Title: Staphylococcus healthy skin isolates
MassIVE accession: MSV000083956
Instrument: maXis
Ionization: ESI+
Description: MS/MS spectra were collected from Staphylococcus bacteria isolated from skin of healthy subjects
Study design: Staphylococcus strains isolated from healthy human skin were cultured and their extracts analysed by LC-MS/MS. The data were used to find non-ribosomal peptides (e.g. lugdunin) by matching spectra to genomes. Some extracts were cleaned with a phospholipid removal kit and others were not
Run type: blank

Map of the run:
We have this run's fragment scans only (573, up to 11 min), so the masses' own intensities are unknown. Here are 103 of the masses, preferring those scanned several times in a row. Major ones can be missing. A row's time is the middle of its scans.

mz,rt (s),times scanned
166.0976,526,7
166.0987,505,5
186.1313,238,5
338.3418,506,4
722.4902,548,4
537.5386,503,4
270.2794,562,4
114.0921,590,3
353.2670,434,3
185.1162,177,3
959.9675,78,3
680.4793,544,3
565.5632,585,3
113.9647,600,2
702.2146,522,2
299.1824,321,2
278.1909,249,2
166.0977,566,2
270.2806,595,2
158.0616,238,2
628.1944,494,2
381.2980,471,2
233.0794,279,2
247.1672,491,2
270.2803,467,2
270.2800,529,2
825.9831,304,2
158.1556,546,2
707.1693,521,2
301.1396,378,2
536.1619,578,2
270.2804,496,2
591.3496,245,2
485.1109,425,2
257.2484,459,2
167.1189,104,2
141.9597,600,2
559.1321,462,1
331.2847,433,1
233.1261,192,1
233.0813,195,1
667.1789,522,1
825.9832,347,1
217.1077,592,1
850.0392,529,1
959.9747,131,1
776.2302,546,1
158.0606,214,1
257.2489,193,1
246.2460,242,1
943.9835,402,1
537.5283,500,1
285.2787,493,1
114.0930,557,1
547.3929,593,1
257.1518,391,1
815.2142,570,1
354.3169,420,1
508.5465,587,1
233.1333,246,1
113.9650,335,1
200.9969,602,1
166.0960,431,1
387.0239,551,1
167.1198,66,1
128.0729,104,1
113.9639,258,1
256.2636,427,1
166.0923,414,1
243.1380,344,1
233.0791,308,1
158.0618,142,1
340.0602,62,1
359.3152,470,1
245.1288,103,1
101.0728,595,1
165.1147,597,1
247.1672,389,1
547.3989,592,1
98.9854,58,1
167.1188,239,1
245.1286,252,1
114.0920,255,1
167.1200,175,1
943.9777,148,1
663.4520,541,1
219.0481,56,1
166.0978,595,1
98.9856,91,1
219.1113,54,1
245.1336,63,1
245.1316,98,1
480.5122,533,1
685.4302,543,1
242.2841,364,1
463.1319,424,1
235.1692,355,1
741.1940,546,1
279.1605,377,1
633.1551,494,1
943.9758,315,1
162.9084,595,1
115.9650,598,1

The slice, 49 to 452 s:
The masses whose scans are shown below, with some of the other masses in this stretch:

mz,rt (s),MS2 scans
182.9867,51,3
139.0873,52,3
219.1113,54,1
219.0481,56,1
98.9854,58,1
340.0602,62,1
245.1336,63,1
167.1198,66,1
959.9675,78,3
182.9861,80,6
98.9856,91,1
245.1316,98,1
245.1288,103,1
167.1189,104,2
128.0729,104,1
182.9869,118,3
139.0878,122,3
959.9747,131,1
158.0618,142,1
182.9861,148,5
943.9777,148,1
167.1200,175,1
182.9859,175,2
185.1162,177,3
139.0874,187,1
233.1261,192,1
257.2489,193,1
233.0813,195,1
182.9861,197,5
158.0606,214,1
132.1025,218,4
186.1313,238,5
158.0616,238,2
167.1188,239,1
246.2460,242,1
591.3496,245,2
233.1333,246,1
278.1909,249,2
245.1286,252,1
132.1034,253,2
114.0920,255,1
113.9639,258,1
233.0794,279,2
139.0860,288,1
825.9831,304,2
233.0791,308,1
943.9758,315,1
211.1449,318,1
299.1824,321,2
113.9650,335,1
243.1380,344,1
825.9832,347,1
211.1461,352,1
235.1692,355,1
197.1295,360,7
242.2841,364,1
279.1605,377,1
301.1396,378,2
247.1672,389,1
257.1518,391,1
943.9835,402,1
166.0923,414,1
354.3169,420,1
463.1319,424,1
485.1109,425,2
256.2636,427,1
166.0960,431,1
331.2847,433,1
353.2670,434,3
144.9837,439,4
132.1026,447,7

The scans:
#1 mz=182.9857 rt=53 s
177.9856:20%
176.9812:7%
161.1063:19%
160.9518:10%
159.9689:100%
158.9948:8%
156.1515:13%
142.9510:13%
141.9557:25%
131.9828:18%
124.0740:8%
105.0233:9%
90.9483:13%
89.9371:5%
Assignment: Likely inorganic or metal-containing ion. A better scan would help confirm this. Estimated probability 0.73.

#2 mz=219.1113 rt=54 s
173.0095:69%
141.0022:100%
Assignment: Best ion formula, uncertain: C12H15N2O2+. This ion alone may not settle the call.

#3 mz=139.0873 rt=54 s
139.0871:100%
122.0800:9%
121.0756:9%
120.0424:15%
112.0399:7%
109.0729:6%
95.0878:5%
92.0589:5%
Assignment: Composition C7H11N2O+; not identified further. A better scan would help confirm this.

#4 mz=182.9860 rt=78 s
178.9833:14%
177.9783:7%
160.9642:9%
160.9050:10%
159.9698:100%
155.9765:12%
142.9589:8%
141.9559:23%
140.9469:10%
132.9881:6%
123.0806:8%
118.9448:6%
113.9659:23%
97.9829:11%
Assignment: Best ion formula, uncertain: C9H4NaOS+. A better scan would help confirm this. Some main peaks are unassigned, so the spectrum may be mixed.

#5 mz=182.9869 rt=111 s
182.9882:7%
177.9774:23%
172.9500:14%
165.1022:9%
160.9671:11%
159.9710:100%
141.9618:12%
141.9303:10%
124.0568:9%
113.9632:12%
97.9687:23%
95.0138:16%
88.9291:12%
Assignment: Likely inorganic or metal-containing ion. Estimated probability 0.80.

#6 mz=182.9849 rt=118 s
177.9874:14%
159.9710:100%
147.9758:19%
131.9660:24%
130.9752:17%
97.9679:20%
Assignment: Likely inorganic or metal-containing ion. Estimated probability 0.80.

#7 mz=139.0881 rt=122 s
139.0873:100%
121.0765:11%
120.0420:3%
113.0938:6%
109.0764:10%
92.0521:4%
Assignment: Best ion formula, uncertain: C7H11N2O+. Estimated probability 0.82.
Peak formulas, by exact mass:
m/z 139.0873 C7H11N2O+ precursor
m/z 121.0765 C7H9N2+ (H2O lost)
m/z 109.0764 C6H9N2+ (CH2O lost)

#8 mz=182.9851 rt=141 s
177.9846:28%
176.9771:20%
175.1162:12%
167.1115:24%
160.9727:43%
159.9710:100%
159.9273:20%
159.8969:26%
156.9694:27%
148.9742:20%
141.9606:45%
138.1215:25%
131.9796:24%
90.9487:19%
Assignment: Likely inorganic or metal-containing ion. A better scan would help confirm this. Estimated probability 0.72.

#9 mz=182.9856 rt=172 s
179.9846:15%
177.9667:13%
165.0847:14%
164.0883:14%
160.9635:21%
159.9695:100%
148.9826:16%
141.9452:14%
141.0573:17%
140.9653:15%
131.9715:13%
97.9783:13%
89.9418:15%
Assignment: Likely inorganic or metal-containing ion. A better scan would help confirm this. Estimated probability 0.75.

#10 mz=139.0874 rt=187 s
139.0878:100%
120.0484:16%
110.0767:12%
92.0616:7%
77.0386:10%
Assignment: Composition C7H11N2O+; not identified further. A better scan would help confirm this.

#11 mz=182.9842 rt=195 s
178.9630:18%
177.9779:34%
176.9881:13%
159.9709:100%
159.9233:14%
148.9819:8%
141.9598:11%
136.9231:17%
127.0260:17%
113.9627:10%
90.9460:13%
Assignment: Likely inorganic or metal-containing ion. Estimated probability 0.80.

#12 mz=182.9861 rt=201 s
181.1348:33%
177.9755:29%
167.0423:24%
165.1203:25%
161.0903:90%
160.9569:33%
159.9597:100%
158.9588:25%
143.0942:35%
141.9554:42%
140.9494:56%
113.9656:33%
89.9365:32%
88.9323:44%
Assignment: Likely inorganic or metal-containing ion. A better scan would help confirm this. Estimated probability 0.77.

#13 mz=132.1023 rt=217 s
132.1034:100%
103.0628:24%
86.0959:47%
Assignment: Likely formula C6H13NO2 ([M+H]+, ion C6H14NO2+). Estimated probability 0.92. Class: Carboxylic acids and derivatives. A better scan would help confirm this.
Peak formulas, by exact mass:
m/z 132.1034 C6H14NO2+ precursor
m/z 86.0959 C5H12N+ (CH2O2 lost)
Structure candidates for C6H13NO2 [M+H]+, most likely first:
Isoleucine, CCC(C)C(N)C(=O)O: 0.40
Leucine, CC(C)CC(N)C(=O)O: 0.11
Norleucine, CCCCC(N)C(=O)O: 0.04
not listed: 0.45

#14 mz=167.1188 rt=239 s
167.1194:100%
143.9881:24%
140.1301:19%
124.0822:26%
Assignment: Best ion formula, uncertain: C9H15N2O+. Possibly formed in the source.

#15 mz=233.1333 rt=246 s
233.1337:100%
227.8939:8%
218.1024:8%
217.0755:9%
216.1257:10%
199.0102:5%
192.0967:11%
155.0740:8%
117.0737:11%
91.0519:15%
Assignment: Best ion formula, uncertain: C18H17+. A better scan would help confirm this.

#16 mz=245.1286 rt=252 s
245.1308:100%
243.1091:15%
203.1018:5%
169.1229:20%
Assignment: Best ion formula, uncertain: C14H17N2O2+. A better scan would help confirm this.

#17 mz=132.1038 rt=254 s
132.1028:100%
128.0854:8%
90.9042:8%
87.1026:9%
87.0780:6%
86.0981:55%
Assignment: Losses from the precursor: CH2O2 to 86.0981. Small ions: 86.0981 C5H12N+. No confident formula. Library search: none.

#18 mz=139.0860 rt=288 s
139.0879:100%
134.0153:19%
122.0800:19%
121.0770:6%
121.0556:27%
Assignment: Best ion formula, uncertain: C7H11N2O+.

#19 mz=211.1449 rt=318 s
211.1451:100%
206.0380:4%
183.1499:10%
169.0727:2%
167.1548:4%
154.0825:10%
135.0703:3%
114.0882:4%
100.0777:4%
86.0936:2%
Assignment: Best ion formula, uncertain: C11H19N2O2+.

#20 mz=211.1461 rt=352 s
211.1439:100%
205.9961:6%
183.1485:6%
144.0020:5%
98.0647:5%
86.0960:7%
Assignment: Composition C11H19N2O2+; not identified further. A better scan would help confirm this.

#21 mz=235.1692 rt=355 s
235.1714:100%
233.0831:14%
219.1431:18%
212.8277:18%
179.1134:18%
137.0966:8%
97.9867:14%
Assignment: Best ion formula, uncertain: C15H23O2+. A better scan would help confirm this.

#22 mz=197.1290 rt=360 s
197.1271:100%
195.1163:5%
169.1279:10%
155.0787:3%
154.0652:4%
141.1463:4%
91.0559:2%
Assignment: Best ion formula, uncertain: C10H17N2O2+. A better scan would help confirm this.

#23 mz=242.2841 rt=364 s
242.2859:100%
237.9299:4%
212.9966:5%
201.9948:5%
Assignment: Best ion formula, uncertain: C16H36N+.

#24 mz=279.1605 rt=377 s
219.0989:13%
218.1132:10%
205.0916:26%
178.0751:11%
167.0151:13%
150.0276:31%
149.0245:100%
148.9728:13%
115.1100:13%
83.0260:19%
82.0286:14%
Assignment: Composition C16H23O4+; not identified further. A better scan would help confirm this.

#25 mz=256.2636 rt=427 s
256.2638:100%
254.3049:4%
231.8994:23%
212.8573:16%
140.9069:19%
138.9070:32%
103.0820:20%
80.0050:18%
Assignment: Best ion formula, uncertain: C16H34NO+. A better scan would help confirm this. Some main peaks are unassigned, so the spectrum may be mixed.

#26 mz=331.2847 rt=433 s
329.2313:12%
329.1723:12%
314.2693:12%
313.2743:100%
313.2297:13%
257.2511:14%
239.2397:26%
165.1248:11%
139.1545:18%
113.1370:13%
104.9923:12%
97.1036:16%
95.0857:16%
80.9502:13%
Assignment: Composition C19H39O4+; not identified further. Some main peaks are unassigned, so the spectrum may be mixed.

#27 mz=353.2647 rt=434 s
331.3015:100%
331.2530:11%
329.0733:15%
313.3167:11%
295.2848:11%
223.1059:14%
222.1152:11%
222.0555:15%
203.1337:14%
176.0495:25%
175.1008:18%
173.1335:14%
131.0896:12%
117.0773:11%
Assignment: Composition C19H38NaO4+; not identified further. This ion alone may not settle the call. Some main peaks are unassigned, so the spectrum may be mixed.

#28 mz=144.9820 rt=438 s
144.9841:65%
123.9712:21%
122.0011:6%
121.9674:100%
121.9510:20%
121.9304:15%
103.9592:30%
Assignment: Best ion formula, uncertain: C5H2N2NaS+. A better scan would help confirm this. Some main peaks are unassigned, so the spectrum may be mixed.

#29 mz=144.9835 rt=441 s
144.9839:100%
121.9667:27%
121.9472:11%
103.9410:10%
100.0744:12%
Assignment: Best ion formula, uncertain: C5H2N2NaS+.

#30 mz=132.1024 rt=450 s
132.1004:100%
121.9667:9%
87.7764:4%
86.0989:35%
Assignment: Composition C6H14NO2+; not identified further. A better scan would help confirm this.

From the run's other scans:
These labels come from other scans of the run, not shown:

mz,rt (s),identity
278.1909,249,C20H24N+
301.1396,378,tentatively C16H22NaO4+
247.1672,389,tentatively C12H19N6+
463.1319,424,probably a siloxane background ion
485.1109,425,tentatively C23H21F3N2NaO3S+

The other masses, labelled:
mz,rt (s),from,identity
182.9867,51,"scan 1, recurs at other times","probably an inorganic or metal-containing ion (perhaps background, or a peak's tail)"
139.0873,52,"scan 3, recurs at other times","probably C7H11N2O+ (perhaps background, or a peak's tail)"
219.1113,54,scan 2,tentatively C12H15N2O2+
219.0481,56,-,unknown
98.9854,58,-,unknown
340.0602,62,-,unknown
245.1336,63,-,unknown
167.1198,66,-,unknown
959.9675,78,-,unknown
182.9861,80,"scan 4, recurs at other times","tentatively C9H4NaOS+ (the spectrum may be mixed) (perhaps background, or a peak's tail)"
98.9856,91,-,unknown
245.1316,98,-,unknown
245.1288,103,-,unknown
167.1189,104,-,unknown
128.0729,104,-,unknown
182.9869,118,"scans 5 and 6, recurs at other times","probably an inorganic or metal-containing ion (perhaps background, or a peak's tail)"
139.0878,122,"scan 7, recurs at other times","tentatively C7H11N2O+ (perhaps background, or a peak's tail)"
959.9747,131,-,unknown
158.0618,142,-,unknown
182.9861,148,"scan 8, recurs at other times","probably an inorganic or metal-containing ion (perhaps background, or a peak's tail)"
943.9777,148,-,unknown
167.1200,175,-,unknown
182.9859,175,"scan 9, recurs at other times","probably an inorganic or metal-containing ion (perhaps background, or a peak's tail)"
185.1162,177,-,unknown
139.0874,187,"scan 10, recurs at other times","probably C7H11N2O+ (perhaps background, or a peak's tail)"
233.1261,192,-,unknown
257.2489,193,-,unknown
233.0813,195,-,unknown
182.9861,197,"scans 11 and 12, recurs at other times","probably an inorganic or metal-containing ion (perhaps background, or a peak's tail)"
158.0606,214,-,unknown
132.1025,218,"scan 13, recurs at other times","probably C6H13NO2 [M+H]+ (perhaps background, or a peak's tail)"
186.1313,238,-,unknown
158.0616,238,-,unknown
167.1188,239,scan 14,tentatively C9H15N2O+
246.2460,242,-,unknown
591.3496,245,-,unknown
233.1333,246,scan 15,tentatively C18H17+
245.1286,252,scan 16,tentatively C14H17N2O2+
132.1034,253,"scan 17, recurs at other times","unknown (perhaps background, or a peak's tail)"
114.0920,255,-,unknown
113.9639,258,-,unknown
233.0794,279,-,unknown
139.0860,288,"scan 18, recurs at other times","tentatively C7H11N2O+ (perhaps background, or a peak's tail)"
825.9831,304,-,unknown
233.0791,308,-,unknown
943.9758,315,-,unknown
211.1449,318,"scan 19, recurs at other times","tentatively C11H19N2O2+ (perhaps background, or a peak's tail)"
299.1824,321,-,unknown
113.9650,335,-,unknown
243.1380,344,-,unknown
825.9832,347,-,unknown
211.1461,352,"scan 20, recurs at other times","probably C11H19N2O2+ (perhaps background, or a peak's tail)"
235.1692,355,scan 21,tentatively C15H23O2+
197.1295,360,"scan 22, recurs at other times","tentatively C10H17N2O2+ (perhaps background, or a peak's tail)"
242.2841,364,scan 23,tentatively C16H36N+
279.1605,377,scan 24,probably C16H23O4+
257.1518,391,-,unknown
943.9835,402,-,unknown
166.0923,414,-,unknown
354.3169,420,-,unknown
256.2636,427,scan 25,tentatively C16H34NO+ (the spectrum may be mixed)
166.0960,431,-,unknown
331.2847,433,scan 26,probably C19H39O4+ (the spectrum may be mixed)
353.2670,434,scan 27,probably C19H38NaO4+ (the spectrum may be mixed)
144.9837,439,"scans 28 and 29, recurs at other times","tentatively C5H2N2NaS+ (the spectrum may be mixed) (perhaps background, or a peak's tail)"
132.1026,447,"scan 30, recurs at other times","probably C6H14NO2+ (perhaps background, or a peak's tail)"